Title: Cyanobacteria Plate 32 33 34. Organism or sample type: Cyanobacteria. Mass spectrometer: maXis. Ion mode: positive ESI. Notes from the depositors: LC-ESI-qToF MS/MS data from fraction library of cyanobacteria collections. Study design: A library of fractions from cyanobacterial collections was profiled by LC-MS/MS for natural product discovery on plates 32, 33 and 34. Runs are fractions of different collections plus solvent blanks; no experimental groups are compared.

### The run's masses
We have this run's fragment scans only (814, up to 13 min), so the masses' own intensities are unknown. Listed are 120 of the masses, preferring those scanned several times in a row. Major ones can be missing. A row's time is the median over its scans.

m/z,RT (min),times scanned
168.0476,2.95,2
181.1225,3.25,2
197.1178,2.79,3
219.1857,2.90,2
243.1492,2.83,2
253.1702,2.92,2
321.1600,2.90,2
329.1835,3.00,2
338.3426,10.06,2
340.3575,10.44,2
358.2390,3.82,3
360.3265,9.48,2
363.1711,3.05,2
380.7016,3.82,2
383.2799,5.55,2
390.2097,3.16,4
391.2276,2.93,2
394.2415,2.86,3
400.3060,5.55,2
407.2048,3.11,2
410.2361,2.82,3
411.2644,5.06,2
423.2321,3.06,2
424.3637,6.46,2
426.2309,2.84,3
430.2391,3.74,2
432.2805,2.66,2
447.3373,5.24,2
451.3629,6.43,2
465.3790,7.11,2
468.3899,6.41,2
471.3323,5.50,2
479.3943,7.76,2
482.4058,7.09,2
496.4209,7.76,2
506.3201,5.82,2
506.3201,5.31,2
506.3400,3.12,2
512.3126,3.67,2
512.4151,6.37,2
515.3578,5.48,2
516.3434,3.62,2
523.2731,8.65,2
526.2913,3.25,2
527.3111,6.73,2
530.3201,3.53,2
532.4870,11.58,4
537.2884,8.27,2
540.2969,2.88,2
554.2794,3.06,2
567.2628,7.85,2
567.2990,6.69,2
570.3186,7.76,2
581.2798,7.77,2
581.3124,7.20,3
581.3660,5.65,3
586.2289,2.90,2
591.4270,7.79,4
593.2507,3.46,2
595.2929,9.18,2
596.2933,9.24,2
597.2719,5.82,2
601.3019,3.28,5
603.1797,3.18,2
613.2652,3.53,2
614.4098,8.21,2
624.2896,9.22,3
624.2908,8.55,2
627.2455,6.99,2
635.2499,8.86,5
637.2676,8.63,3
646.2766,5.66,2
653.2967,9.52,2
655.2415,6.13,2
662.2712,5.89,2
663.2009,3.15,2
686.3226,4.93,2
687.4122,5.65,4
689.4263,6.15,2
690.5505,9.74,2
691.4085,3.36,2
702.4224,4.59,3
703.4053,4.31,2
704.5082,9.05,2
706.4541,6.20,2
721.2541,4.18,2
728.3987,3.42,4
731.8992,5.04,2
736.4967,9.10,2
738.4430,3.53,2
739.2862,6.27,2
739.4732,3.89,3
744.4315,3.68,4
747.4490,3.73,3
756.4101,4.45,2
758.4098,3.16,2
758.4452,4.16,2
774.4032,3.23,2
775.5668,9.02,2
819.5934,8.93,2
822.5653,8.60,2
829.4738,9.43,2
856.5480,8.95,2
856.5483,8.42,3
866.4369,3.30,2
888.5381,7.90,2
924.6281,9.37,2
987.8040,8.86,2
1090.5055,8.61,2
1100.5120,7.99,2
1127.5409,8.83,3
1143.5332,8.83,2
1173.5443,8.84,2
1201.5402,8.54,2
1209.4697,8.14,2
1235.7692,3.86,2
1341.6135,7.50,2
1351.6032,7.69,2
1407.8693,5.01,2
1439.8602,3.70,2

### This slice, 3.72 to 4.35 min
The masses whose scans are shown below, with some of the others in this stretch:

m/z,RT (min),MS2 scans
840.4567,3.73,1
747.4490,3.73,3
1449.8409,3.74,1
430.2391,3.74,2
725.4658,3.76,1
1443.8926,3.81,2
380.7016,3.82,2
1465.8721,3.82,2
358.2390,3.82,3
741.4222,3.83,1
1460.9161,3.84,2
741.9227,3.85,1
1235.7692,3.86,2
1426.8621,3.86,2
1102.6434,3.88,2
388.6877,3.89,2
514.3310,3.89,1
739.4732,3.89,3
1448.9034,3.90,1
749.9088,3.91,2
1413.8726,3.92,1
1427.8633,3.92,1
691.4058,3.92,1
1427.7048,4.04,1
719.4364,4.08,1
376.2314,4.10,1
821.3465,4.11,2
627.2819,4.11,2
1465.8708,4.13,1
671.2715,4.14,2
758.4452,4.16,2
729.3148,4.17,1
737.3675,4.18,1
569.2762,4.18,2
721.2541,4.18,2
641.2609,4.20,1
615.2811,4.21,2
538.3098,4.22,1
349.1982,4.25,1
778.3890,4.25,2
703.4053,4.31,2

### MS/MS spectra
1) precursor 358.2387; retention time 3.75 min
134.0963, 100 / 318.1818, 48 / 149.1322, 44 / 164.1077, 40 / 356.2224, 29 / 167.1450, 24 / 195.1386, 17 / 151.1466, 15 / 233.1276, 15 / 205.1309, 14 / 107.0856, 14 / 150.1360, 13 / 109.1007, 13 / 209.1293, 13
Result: Ion formula probably C22H32NO3+. Estimated probability 0.81.
Fragment ions: 195.1386 C12H19O2+ | 164.1077 C10H14NO+ | 149.1322 C11H17+ | 134.0963 C9H12N+ | 109.1007 C8H13+ | 107.0856 C8H11+
Possible structures for C22H31NO3 [M+H]+ (probability): CC(=O)OCC12COC(c3ccc(N(C)C)cc3)C(C(C)=CC1C)C2C (0.29) | Epostane, CC1(O)CCC2C3CCC45OC4(C)C(O)=C(C#N)CC5(C)C3CCC21C (0.05) | not listed (0.66)

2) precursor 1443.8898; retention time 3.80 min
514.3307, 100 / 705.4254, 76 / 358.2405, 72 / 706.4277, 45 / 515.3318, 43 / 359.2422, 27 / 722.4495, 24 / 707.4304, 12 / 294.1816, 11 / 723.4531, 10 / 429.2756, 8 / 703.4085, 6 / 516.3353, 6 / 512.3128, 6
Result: Likely Carmabin B, COc1ccc(CC(C(N)=O)N(C)C(=O)C(C)N(C)C(=O)C(C)NC(=O)C(Cc2ccccc2)N(C)C(=O)C(C)CC(C)CCCCC(C)=O)cc1 or a close isomer (C40H59N5O7, [2M+H]+). This ion alone may not settle the call. Estimated probability 0.80.
Fragment ions: 358.2405 C11H32N7O6+ | 294.1816 C15H24N3O3+

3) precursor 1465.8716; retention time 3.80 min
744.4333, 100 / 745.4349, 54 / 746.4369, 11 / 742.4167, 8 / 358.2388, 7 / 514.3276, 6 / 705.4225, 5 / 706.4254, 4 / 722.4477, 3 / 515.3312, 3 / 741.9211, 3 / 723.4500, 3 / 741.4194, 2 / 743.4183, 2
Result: Elutes with scan 2, and together they fit one molecule, C40H59N5O7, as [2M+H]+ there and [2M+Na]+ here. That would make the ion C80H118N10NaO14+.

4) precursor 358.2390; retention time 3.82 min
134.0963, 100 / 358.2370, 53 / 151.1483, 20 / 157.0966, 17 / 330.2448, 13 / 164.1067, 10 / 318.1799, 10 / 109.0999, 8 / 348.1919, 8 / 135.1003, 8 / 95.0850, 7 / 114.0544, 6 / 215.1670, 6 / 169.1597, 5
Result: Ion formula probably C22H32NO3+. This scan alone may not settle the call. Estimated probability 0.79.
Fragment ions: 358.2370 C22H32NO3+ precursor | 330.2448 C21H32NO2+ loss of CO | 169.1597 C11H21O+ | 164.1067 C10H14NO+ | 151.1483 C11H19+ | 134.0963 C9H12N+ | 114.0544 C5H8NO2+ | 95.0850 C7H11+
Possible structures for C22H31NO3 [M+H]+ (probability): CC(=O)OCC12COC(c3ccc(N(C)C)cc3)C(C(C)=CC1C)C2C (0.21) | Epostane, CC1(O)CCC2C3CCC45OC4(C)C(O)=C(C#N)CC5(C)C3CCC21C (0.04) | not listed (0.75)

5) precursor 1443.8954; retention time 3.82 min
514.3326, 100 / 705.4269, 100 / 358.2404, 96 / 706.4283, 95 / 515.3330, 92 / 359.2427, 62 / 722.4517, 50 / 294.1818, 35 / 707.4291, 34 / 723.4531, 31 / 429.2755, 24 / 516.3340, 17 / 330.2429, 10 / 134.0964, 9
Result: Likely Carmabin B, COc1ccc(CC(C(N)=O)N(C)C(=O)C(C)N(C)C(=O)C(C)NC(=O)C(Cc2ccccc2)N(C)C(=O)C(C)CC(C)CCCCC(C)=O)cc1 or a close isomer (C40H59N5O7, [2M+H]+). Estimated probability 0.77. Likely class: Carboxylic acids and derivatives. This ion alone may not settle the call.
Fragment ions: 358.2404 C11H32N7O6+ | 330.2429 C21H32NO2+ | 294.1818 C15H24N3O3+ | 134.0964 C9H12N+

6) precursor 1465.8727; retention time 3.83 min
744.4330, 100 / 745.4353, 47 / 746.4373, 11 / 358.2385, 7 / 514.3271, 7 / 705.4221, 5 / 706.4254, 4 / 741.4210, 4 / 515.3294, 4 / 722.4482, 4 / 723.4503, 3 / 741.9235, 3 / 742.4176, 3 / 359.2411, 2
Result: Appears at about the same time as scan 2, and together they fit one molecule, C40H59N5O7, as [2M+H]+ there and [2M+Na]+ here. That would make the ion C80H118N10NaO14+.

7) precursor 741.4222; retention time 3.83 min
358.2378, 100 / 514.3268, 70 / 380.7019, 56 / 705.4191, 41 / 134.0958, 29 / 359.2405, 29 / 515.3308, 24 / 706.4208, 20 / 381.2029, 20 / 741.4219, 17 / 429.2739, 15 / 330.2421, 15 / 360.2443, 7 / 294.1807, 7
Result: Small ions: 134.0958 C9H12N+. Formula: undetermined. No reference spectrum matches.

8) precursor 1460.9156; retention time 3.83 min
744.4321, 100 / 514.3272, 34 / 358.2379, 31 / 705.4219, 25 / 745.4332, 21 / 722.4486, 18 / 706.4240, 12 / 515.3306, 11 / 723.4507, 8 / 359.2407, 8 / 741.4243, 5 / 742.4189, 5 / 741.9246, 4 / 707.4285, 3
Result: Appears at about the same time as scan 2, and the two masses fit one molecule, C40H59N5O7, as [2M+H]+ there and [2M+NH4]+ here. That would make the ion C80H122N11O14+.

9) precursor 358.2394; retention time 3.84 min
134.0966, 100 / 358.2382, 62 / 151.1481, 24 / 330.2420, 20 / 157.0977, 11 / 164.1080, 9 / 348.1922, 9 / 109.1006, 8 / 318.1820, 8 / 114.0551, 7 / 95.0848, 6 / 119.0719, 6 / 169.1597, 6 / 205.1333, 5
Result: Ion formula probably C22H32NO3+. This scan alone may not settle the call. Estimated probability 0.78.
Fragment ions: 358.2382 C22H32NO3+ precursor | 330.2420 C21H32NO2+ loss of CO | 169.1597 C11H21O+ | 151.1481 C11H19+ | 134.0966 C9H12N+ | 114.0551 C5H8NO2+ | 109.1006 C8H13+ | 95.0848 C7H11+
Possible structures for C22H31NO3 [M+H]+ (probability): CC(=O)OCC12COC(c3ccc(N(C)C)cc3)C(C(C)=CC1C)C2C (0.21) | Epostane, CC1(O)CCC2C3CCC45OC4(C)C(O)=C(C#N)CC5(C)C3CCC21C (0.04) | not listed (0.75)

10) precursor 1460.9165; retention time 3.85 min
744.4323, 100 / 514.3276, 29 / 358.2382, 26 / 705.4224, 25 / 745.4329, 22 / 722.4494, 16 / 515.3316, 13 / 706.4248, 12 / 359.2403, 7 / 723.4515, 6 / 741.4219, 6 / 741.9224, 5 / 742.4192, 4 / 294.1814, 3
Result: Comes out with scan 2, and together they fit one molecule, C40H59N5O7, as [2M+H]+ there and [2M+NH4]+ here. So this ion is probably C80H122N11O14+.

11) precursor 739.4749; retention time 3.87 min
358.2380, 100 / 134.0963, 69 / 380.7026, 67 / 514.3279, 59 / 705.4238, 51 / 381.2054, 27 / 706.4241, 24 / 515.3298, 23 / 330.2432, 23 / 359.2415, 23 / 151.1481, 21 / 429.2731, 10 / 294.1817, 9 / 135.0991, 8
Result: Elutes with scan 2, and together they fit one molecule, C40H59N5O7, as [2M+H]+ there and [M+NH4]+ here. Likely Carmabin B, COc1ccc(CC(C(N)=O)N(C)C(=O)C(C)N(C)C(=O)C(C)NC(=O)C(Cc2ccccc2)N(C)C(=O)C(C)CC(C)CCCCC(C)=O)cc1 or a close isomer (C40H59N5O7, [M+NH4]+). Estimated probability 0.88.
Fragment ions: 358.2380 C22H32NO3+ | 330.2432 C21H32NO2+ | 294.1817 C15H24N3O3+ | 151.1481 C11H19+ | 134.0963 C9H12N+
Possible structures for C40H59N5O7 [M+NH4]+ (probability): Carmabin B, COc1ccc(CC(C(N)=O)N(C)C(=O)C(C)N(C)C(=O)C(C)NC(=O)C(Cc2ccccc2)N(C)C(=O)C(C)CC(C)CCCCC(C)=O)cc1 (0.41) | not listed (0.59)

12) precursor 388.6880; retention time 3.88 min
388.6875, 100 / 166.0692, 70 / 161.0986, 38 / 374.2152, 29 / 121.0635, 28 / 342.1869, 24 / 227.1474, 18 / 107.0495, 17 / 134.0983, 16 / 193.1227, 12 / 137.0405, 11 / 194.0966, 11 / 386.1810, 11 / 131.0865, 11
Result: Small ions: 131.0865 C10H11+, 107.0495 C7H7O+. Formula: undetermined. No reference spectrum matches.

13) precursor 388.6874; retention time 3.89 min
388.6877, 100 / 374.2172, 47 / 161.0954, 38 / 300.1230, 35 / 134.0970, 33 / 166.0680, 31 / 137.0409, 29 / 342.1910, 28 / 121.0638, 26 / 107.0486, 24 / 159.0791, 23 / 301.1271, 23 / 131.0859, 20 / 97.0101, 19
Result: Small ions: 134.0970 C9H12N+, 131.0859 C10H11+. Formula: undetermined. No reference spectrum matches.

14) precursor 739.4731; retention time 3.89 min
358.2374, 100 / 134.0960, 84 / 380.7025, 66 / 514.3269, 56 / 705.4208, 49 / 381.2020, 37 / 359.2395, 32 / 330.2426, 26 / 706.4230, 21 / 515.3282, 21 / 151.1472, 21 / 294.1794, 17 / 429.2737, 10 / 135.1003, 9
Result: Elutes with scan 2, and the two masses fit one molecule, C40H59N5O7, as [2M+H]+ there and [M+NH4]+ here. Likely Carmabin B, COc1ccc(CC(C(N)=O)N(C)C(=O)C(C)N(C)C(=O)C(C)NC(=O)C(Cc2ccccc2)N(C)C(=O)C(C)CC(C)CCCCC(C)=O)cc1 or a close isomer (C40H59N5O7, [M+NH4]+). Estimated probability 0.88.
Fragment ions: 514.3269 C29H44N3O5+ | 358.2374 C22H32NO3+ | 330.2426 C21H32NO2+ | 151.1472 C11H19+ | 134.0960 C9H12N+
Possible structures for C40H59N5O7 [M+NH4]+ (probability): Carmabin B, COc1ccc(CC(C(N)=O)N(C)C(=O)C(C)N(C)C(=O)C(C)NC(=O)C(Cc2ccccc2)N(C)C(=O)C(C)CC(C)CCCCC(C)=O)cc1 (0.41) | not listed (0.59)

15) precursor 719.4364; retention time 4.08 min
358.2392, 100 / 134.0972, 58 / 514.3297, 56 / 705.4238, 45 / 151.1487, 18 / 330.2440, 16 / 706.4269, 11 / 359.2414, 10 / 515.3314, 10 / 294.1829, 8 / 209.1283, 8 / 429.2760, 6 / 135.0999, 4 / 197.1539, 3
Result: Small ions: 151.1487 C11H19+, 134.0972 C9H12N+. Formula: undetermined. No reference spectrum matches.

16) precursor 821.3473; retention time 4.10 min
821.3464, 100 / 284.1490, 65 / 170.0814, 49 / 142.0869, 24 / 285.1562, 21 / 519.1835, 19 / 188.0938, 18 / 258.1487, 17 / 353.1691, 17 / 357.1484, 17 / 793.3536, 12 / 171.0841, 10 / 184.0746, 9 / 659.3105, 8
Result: Neutral losses: CO to 793.3536. Small ions: 142.0869 C7H12NO2+. Formula: undetermined. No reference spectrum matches.

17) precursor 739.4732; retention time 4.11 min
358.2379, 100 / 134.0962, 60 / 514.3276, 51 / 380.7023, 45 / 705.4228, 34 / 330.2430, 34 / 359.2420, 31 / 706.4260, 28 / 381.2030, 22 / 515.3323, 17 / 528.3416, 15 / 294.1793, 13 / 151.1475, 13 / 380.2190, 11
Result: This mass peaks at the same time as that of scan 2, and the two masses fit one molecule, C40H59N5O7, as [2M+H]+ there and [M+NH4]+ here. Likely Carmabin B, COc1ccc(CC(C(N)=O)N(C)C(=O)C(C)N(C)C(=O)C(C)NC(=O)C(Cc2ccccc2)N(C)C(=O)C(C)CC(C)CCCCC(C)=O)cc1 or a close isomer (C40H59N5O7, [M+NH4]+). Estimated probability 0.87.
Fragment ions: 706.4260 C40H58N4O7+• | 514.3276 C29H44N3O5+ | 380.2190 C19H30N3O5+ | 358.2379 C22H32NO3+ | 330.2430 C21H32NO2+ | 151.1475 C11H19+ | 134.0962 C9H12N+
Possible structures for C40H59N5O7 [M+NH4]+ (probability): Carmabin B, COc1ccc(CC(C(N)=O)N(C)C(=O)C(C)N(C)C(=O)C(C)NC(=O)C(Cc2ccccc2)N(C)C(=O)C(C)CC(C)CCCCC(C)=O)cc1 (0.41) | not listed (0.59)

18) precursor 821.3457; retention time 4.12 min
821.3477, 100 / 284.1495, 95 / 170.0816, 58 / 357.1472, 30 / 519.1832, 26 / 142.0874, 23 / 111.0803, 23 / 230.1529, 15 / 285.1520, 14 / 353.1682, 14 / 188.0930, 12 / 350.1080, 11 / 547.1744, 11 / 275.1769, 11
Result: Small ions: 170.0816 C8H12NO3+. Formula: undetermined. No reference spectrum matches.

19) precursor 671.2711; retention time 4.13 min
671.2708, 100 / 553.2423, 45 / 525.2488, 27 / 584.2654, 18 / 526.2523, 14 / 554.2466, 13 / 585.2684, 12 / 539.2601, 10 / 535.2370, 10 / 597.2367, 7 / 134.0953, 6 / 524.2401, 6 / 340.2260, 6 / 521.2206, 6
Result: Neutral losses: C3H2O3 to 585.2684. Formula: undetermined. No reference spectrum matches.

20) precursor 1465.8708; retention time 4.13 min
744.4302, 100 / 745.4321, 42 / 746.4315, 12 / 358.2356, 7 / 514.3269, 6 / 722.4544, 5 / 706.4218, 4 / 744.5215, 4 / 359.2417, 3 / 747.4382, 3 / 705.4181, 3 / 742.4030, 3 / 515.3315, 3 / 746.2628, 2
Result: Ion formula C80H118N10NaO14+; adduct and structure open. This ion alone may not settle the call. Much of the strong signal is not assigned to this ion.

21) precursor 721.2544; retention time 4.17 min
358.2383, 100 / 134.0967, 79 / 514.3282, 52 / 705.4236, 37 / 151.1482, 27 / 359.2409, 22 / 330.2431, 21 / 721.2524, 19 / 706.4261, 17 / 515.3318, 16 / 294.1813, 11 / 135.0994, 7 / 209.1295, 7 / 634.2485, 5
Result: Small ions: 151.1482 C11H19+, 134.0967 C9H12N+. Formula: undetermined. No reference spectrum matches.

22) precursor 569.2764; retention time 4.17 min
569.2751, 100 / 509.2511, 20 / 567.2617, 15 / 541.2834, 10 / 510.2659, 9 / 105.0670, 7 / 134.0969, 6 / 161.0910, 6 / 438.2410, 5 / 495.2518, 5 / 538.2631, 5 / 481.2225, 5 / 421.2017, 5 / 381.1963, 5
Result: Ion formula probably C33H37N4O5+. Estimated probability 0.81.
Fragment ions: 569.2751 C33H37N4O5+ precursor | 541.2834 C32H37N4O4+ loss of CO | 509.2511 C31H33N4O3+ loss of C2H4O2 | 481.2225 C29H29N4O3+ loss of C4H8O2 | 381.1963 C26H25N2O+ | 161.0910 C6H13N2O3+ | 134.0969 C9H12N+
Possible structures for C33H36N4O5 [M+H]+ (probability): C=Cc1c2[nH]c(c1C)C=C1NC(Cc3[nH]c(c(CCC(=O)O)c3C)C=c3[nH]c(c(C)c3CCC(=O)O)=C2)C(C)=C1C=O (0.14) | not listed (0.86)

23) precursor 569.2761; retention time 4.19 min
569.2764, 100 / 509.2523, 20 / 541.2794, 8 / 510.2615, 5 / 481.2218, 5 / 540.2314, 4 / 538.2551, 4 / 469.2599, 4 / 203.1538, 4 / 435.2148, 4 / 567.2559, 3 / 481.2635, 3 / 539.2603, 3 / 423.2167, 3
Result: Ion formula probably C33H37N4O5+. Estimated probability 0.63.
Fragment ions: 569.2764 C33H37N4O5+ precursor | 541.2794 C32H37N4O4+ loss of CO | 538.2551 C32H34N4O4+• | 509.2523 C31H33N4O3+ loss of C2H4O2 | 481.2635 C32H35NO3+• | 481.2218 C29H29N4O3+ loss of C4H8O2 | 469.2599 C29H33N4O2+ | 203.1538 C13H19N2+
Possible structures for C33H36N4O5 [M+H]+ (probability): C=Cc1c2[nH]c(c1C)C=C1NC(Cc3[nH]c(c(CCC(=O)O)c3C)C=c3[nH]c(c(C)c3CCC(=O)O)=C2)C(C)=C1C=O (0.16) | C=CC1=C(C)C2NC1=Cc1[nH]c(c(CCC(=O)O)c1C)C=c1[nH]c(c(C)c1CCC(=O)O)=Cc1[nH]c(c(C=C)c1C)O2 (0.04) | not listed (0.80)

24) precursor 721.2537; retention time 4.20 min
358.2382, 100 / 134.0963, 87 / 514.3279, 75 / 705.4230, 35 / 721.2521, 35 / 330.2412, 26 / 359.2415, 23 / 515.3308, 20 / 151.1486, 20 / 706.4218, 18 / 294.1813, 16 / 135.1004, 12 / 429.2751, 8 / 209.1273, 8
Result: Small ions: 151.1486 C11H19+, 134.0963 C9H12N+. Formula: undetermined. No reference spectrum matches.

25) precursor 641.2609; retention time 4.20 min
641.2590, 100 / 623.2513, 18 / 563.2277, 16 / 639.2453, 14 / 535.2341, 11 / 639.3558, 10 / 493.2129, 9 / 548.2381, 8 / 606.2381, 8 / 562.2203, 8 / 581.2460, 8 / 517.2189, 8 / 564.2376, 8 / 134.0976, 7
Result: Ion formula probably C35H37N4O8+. Estimated probability 0.81.
Fragment ions: 641.2590 C35H37N4O8+ precursor | 623.2513 C35H35N4O7+ loss of H2O | 563.2277 C33H31N4O5+ loss of C2H6O3 | 548.2381 C30H34N3O7+ loss of C5H3NO | 517.2189 C31H33O7+ | 493.2129 C31H29N2O4+

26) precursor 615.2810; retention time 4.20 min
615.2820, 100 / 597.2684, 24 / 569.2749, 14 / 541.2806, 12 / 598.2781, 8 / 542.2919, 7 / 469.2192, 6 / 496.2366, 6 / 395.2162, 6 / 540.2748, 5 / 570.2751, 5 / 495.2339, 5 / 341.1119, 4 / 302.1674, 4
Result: Neutral losses: H2O to 597.2684, CH2O2 to 569.2749, C2H2O3 to 541.2806. Candidate ion formulas, none certain: C37H38F3N2O3+, score 0.49; C32H38F3N4O5+, score 0.49. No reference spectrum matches.

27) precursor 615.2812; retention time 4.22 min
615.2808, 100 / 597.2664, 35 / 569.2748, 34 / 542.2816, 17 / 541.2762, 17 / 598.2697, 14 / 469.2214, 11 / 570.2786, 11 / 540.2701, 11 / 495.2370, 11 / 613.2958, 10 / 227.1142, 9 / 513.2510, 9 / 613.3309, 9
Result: Ion formula probably C34H39N4O7+. Estimated probability 0.52.
Fragment ions: 615.2808 C34H39N4O7+ precursor | 597.2664 C34H37N4O6+ loss of H2O | 569.2748 C33H37N4O5+ loss of CH2O2 | 513.2510 C30H33N4O4+ | 227.1142 C9H15N4O3+
Possible structures for C34H38N4O7 [M+H]+ (probability): C=Cc1c2[nH]c(c1C)C=C1N=C(C(CC(=O)O)=c3[nH]c(c(C)c3C(=O)O)=CC3NC(=C2)C(C=O)C3CC)C(CCC(=O)O)C1C (0.19) | CCC1c2cc3[nH]c(c(CC(=O)O)c4nc(cc5[nH]c(cc(n2)C1C)c(C(C)=O)c5C)C(C)C4CCC(=O)O)c(C(=O)O)c3C (0.12) | CCC1=C(C)c2cc3[nH]c(c4c5[nH]c(cc6nc(cc1n2)C(C)(O)C6(O)CC)c(C)c5C(=O)OC4=O)C(CCC(=O)OC)C3C (0.04) | not listed (0.65)

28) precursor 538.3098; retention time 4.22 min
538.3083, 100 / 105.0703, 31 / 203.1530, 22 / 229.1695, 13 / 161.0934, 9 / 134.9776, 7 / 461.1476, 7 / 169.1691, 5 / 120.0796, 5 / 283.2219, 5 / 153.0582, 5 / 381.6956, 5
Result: Small ions: 169.1691 C10H21N2+, 105.0703 C8H9+. Candidate ion formulas, none certain: C31H44N3O3S+, score 0.09. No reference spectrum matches.

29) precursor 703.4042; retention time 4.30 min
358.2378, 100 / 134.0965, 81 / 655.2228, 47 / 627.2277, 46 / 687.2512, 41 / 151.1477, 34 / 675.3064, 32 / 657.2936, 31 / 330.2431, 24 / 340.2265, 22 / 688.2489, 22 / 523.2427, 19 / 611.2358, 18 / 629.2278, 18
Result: Small ions: 151.1477 C11H19+, 134.0965 C9H12N+. Formula: undetermined. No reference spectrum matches.

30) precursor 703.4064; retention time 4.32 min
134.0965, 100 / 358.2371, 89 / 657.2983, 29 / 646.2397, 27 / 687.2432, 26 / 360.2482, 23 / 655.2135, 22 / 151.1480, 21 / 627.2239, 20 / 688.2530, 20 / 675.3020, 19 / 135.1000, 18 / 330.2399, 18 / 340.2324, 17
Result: Small ions: 151.1480 C11H19+, 134.0965 C9H12N+. Formula: undetermined. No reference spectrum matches.

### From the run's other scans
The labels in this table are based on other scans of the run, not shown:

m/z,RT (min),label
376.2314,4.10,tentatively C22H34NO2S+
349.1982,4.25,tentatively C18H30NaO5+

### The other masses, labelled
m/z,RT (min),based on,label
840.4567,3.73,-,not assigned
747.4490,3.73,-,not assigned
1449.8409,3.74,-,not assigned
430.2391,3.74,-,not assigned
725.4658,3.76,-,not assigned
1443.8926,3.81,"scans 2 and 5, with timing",probably [2M+H]+ of the molecule that gives 739.4732 (likely Carmabin B or an isomer)
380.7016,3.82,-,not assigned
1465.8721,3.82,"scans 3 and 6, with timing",probably [2M+Na]+ of the molecule that gives 739.4732 (likely Carmabin B or an isomer)
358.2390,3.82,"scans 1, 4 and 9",tentatively C22H32NO3+
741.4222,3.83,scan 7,not assigned
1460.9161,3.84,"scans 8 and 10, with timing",probably [2M+NH4]+ of the molecule that gives 739.4732 (likely Carmabin B or an isomer)
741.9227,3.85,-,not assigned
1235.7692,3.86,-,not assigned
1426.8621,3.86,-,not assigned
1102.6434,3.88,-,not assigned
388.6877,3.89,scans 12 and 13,not assigned
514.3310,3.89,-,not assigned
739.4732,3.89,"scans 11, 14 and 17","likely Carmabin B or an isomer, C40H59N5O7 [M+NH4]+"
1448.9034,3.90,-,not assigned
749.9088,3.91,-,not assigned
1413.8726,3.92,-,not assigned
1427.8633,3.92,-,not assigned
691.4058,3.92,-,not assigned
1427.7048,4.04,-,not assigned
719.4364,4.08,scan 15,not assigned
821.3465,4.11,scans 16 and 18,not assigned
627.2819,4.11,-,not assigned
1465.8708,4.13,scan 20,probably C80H118N10NaO14+ (the spectrum may be mixed)
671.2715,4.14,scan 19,not assigned
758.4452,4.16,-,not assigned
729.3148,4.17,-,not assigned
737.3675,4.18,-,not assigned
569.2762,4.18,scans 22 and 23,tentatively C33H37N4O5+
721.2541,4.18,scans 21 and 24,not assigned
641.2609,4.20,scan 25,tentatively C35H37N4O8+
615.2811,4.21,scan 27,tentatively C34H39N4O7+
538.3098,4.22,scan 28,not assigned
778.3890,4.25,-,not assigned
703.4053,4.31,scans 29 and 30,not assigned

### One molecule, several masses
- At 3.89 min, 4 masses probably come from one molecule, likely Carmabin B or an isomer (C40H59N5O7): 739.4732 [M+NH4]+, 1443.8926 [2M+H]+, 1465.8721 [2M+Na]+ and 1460.9161 [2M+NH4]+.